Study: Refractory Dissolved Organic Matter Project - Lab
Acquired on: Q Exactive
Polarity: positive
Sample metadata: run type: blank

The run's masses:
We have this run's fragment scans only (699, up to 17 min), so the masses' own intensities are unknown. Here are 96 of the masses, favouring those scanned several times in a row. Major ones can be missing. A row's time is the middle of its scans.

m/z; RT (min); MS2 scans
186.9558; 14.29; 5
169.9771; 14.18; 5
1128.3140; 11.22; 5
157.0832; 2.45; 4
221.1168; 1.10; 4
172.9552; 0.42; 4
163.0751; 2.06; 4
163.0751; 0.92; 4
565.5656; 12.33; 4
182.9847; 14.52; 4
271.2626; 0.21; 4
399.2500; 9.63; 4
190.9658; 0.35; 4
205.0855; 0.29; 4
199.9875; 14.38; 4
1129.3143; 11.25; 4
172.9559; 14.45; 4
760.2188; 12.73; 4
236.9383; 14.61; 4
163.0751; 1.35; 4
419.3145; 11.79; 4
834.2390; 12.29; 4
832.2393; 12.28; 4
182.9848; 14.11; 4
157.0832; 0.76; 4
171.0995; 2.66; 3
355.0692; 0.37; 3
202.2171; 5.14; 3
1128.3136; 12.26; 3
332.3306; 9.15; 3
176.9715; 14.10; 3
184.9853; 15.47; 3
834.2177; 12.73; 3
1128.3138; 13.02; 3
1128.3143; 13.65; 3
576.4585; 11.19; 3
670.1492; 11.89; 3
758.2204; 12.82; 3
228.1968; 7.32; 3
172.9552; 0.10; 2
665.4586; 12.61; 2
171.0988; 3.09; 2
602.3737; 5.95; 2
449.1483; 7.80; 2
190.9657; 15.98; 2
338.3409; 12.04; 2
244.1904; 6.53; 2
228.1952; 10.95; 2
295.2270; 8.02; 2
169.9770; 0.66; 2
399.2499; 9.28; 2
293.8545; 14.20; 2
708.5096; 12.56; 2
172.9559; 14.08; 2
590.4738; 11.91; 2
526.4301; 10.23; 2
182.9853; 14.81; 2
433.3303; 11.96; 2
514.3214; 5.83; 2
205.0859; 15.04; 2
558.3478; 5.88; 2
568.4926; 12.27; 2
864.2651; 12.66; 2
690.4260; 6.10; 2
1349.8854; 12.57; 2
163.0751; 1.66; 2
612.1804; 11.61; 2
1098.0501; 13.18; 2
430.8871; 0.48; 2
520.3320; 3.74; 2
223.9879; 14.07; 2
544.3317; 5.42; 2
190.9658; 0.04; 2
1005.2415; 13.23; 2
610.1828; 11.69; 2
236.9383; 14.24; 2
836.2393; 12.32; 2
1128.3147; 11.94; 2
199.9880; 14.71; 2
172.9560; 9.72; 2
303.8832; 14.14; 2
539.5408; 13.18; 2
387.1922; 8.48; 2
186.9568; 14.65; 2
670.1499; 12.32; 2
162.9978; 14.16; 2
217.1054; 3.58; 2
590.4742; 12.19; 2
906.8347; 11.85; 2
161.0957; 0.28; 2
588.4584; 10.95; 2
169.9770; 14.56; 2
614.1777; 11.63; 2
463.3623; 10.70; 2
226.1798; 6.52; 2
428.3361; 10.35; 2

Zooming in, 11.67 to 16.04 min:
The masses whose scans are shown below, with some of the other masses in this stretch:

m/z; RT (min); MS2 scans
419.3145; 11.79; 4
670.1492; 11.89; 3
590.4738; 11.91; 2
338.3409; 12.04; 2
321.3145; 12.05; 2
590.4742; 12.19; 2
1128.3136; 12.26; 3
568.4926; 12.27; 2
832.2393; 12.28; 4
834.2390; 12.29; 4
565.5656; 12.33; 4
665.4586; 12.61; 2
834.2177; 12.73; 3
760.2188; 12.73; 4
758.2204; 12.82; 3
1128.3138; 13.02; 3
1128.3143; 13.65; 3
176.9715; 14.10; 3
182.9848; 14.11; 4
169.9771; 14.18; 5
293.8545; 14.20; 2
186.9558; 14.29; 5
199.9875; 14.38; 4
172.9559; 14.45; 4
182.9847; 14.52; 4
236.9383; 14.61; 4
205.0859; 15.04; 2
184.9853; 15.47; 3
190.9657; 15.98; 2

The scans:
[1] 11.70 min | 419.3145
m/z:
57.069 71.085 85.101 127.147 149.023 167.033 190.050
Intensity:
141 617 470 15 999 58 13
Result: Ion C26H43O4+; neutral C26H42O4, RDBE 6; structure open.
Peak assignments: 167.033 C8H7O4+ | 149.023 C8H5O3+ | 85.101 C6H13+ | 71.085 C5H11+ | 57.069 C4H9+

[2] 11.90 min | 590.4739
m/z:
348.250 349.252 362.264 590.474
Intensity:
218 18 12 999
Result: Likely formula C34H65NO5 ([M+Na]+, ion C34H65NNaO5+). Likely class: Carboxylic acids and derivatives.
Peak assignments: 590.474 C34H65NNaO5+ precursor | 362.264 C20H37NNaO3+ | 348.250 C19H35NNaO3+

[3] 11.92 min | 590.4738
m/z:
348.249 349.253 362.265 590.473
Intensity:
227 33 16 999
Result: Likely formula C34H65NO5 ([M+Na]+, ion C34H65NNaO5+). Likely class: Carboxylic acids and derivatives.
Peak assignments: 590.473 C34H65NNaO5+ precursor | 362.265 C20H37NNaO3+ | 348.249 C19H35NNaO3+

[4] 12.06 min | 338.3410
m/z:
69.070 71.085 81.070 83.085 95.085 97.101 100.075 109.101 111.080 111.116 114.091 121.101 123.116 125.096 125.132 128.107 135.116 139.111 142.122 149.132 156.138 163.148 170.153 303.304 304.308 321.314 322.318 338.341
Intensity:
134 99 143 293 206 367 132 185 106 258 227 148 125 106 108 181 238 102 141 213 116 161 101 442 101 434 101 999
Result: Likely formula C22H43NO ([M+H]+, ion C22H44NO+). Likely class: Fatty Acyls.
Peak assignments: 338.341 C22H44NO+ precursor | 321.314 C22H41O+ | 303.304 C22H39+ | 170.153 C10H20NO+ | 163.148 C12H19+ | 156.138 C9H18NO+ | 149.132 C11H17+ | 142.122 C8H16NO+ | 139.111 C9H15O+ | 135.116 C10H15+ | 128.107 C7H14NO+ | 125.132 C9H17+ | 125.096 C8H13O+ | 123.116 C9H15+ | 121.101 C9H13+ | 114.091 C6H12NO+ | 111.116 C8H15+ | 111.080 C7H11O+ | 109.101 C8H13+ | 100.075 C5H10NO+ | 97.101 C7H13+ | 95.085 C7H11+ | 83.085 C6H11+ | 81.070 C6H9+ | 71.085 C5H11+ | 69.070 C5H9+

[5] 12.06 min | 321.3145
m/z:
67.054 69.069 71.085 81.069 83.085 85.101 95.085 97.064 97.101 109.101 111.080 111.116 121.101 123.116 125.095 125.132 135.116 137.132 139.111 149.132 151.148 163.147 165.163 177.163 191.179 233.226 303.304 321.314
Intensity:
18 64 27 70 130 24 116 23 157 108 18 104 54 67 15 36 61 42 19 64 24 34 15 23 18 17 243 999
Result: Elutes with scan 4, and together they fit one molecule, C22H43NO, as [M+H]+ there and [M+H-NH3]+ here. The ion is then C22H41O+.
Peak assignments: 321.314 C22H41O+ precursor | 303.304 C22H39+ | 233.226 C17H29+ | 191.179 C14H23+ | 177.163 C13H21+ | 165.163 C12H21+ | 163.147 C12H19+ | 151.148 C11H19+ | 149.132 C11H17+ | 139.111 C9H15O+ | 137.132 C10H17+ | 135.116 C10H15+ | 125.132 C9H17+ | 125.095 C8H13O+ | 123.116 C9H15+ | 121.101 C9H13+ | 111.116 C8H15+ | 111.080 C7H11O+ | 109.101 C8H13+ | 97.101 C7H13+ | 97.064 C6H9O+ | 95.085 C7H11+ | 85.101 C6H13+ | 83.085 C6H11+ | 81.069 C6H9+ | 71.085 C5H11+ | 69.069 C5H9+ | 67.054 C5H7+

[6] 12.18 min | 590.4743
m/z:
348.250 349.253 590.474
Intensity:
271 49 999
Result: Likely formula C34H65NO5 ([M+Na]+, ion C34H65NNaO5+). Likely class: Carboxylic acids and derivatives.
Chance of each structure for C34H65NO5 [M+Na]+: CC(C)CCCCCCCCCCCC(=O)OC(CCCCCCCCCCCC(C)C)CC(=O)NCC(=O)O: 0.49 | NAGly 15:0/17:0, CCCCCCCCCCCCCCC(=O)OC(CCCCCCCC)CCCCCCCC(=O)NCC(=O)O: 0.16 | CCCCCCCCCCCCCCC(CC(=O)NCC(=O)O)OC(=O)CCCCCCCCCCCC(C)C: 0.05 | not listed: 0.30
Peak assignments: 590.474 C34H65NNaO5+ precursor | 348.250 C19H35NNaO3+

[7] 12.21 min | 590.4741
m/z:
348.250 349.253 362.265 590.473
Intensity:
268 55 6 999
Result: Likely formula C34H65NO5 ([M+Na]+, ion C34H65NNaO5+). Likely class: Carboxylic acids and derivatives.
Peak assignments: 590.473 C34H65NNaO5+ precursor | 348.250 C19H35NNaO3+

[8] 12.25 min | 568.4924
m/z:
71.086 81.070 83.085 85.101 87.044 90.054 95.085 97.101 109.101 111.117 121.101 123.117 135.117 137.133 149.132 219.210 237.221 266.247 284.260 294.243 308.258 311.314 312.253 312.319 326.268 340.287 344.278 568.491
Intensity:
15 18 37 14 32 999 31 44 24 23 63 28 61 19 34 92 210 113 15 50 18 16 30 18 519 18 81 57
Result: Comes out with scan 6, and the two masses fit one molecule, C34H65NO5, as [M+Na]+ there and [M+H]+ here. The ion is then C34H66NO5+.
Peak assignments: 568.491 C34H66NO5+ precursor | 344.278 C19H38NO4+ | 326.268 C19H36NO3+ | 266.247 C17H32NO+ | 237.221 C16H29O+ | 219.210 C16H27+ | 135.117 C10H15+ | 121.101 C9H13+ | 97.101 C7H13+ | 90.054 C3H8NO2+

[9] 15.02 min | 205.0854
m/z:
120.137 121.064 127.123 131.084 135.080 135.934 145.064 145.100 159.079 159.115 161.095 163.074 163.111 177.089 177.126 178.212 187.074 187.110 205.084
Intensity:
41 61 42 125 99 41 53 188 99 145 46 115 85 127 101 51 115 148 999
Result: Ion formula C12H13O3+; adduct and structure open.
Peak assignments: 205.084 C12H13O3+ precursor | 187.074 C12H11O2+ | 177.089 C11H13O2+ | 163.074 C10H11O2+ | 161.095 C11H13O+ | 159.079 C11H11O+ | 145.064 C10H9O+ | 135.080 C9H11O+ | 131.084 C10H11+ | 121.064 C8H9O+

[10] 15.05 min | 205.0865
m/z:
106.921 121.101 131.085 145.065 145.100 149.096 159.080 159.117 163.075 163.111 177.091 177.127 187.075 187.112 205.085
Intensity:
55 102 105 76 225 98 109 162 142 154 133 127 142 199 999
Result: Ion formula C12H13O3+; adduct and structure open.
Peak assignments: 205.085 C12H13O3+ precursor | 187.075 C12H11O2+ | 177.091 C11H13O2+ | 163.075 C10H11O2+ | 159.080 C11H11O+ | 149.096 C10H13O+ | 131.085 C10H11+ | 121.101 C9H13+

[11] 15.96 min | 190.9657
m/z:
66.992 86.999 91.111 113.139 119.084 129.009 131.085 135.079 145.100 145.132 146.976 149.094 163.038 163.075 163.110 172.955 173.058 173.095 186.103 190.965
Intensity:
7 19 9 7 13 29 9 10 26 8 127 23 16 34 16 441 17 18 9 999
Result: Likely formula C7H4Cl2O2 ([M+H]+, ion C7H5Cl2O2+). Likely class: Benzene and substituted derivatives.
Chance of each structure for C7H4Cl2O2 [M+H]+: 2,4-Dichlorobenzoic acid, O=C(O)c1ccc(Cl)cc1Cl: 0.21 | 2,6-dichlorobenzoic acid, O=C(O)c1c(Cl)cccc1Cl: 0.10 | 2,5-dichlorobenzoic acid, O=C(O)c1cc(Cl)ccc1Cl: 0.09 | 3,4-dichlorobenzoic acid, O=C(O)c1ccc(Cl)c(Cl)c1: 0.05 | 2,3-dichlorobenzoic acid, O=C(O)c1cccc(Cl)c1Cl: 0.05 | not listed: 0.50
Peak assignments: 190.965 C7H5Cl2O2+ precursor | 172.955 C7H3Cl2O+ | 146.976 C6H5Cl2+ | 86.999 C4H4Cl+

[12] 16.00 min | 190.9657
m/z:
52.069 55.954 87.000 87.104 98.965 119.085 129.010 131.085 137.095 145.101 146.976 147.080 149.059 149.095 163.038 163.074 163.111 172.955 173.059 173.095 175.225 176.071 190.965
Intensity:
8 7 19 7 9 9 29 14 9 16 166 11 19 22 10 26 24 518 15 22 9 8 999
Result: Likely formula C7H4Cl2O2 ([M+H]+, ion C7H5Cl2O2+). Likely class: Benzene and substituted derivatives.
Chance of each structure for C7H4Cl2O2 [M+H]+: 2,4-Dichlorobenzoic acid, O=C(O)c1ccc(Cl)cc1Cl: 0.21 | 2,6-dichlorobenzoic acid, O=C(O)c1c(Cl)cccc1Cl: 0.10 | 2,5-dichlorobenzoic acid, O=C(O)c1cc(Cl)ccc1Cl: 0.09 | 3,4-dichlorobenzoic acid, O=C(O)c1ccc(Cl)c(Cl)c1: 0.05 | 2,3-dichlorobenzoic acid, O=C(O)c1cccc(Cl)c1Cl: 0.05 | not listed: 0.50
Peak assignments: 190.965 C7H5Cl2O2+ precursor | 172.955 C7H3Cl2O+ | 146.976 C6H5Cl2+

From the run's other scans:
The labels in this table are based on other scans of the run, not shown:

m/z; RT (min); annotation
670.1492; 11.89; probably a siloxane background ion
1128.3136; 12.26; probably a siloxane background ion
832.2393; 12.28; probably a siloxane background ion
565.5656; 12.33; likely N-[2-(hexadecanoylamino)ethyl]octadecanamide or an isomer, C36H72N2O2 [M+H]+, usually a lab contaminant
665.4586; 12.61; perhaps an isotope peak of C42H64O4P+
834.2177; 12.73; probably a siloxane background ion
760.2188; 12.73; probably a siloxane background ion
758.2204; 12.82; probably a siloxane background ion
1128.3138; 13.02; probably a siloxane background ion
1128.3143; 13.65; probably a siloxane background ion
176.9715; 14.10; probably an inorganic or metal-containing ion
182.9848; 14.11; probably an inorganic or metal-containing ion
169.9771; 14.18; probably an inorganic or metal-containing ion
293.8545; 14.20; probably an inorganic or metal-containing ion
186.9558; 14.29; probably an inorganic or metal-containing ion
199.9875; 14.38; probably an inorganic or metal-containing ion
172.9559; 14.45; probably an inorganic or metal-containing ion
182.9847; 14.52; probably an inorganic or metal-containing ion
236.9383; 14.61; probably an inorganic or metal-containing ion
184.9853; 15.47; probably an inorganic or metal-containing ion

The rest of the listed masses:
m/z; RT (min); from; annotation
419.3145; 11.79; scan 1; C26H43O4+
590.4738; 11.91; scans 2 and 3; probably C34H65NO5 [M+Na]+
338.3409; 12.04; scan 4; probably C22H43NO [M+H]+
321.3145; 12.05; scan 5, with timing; probably [M+H-NH3]+ of the molecule that gives 338.3409 (C22H43NO)
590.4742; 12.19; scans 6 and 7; probably C34H65NO5 [M+Na]+
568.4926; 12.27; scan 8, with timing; probably [M+H]+ of the molecule that gives 590.4742 (C34H65NO5)
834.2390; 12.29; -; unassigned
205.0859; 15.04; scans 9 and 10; C12H13O3+
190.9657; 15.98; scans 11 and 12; probably C7H4Cl2O2 [M+H]+

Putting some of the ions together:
- At 12.04 min, 2 masses probably come from one molecule, C22H43NO: 338.3409 [M+H]+ and 321.3145 [M+H-NH3]+.
- At 12.19 min, 2 masses probably come from one molecule, C34H65NO5: 590.4742 [M+Na]+ and 568.4926 [M+H]+.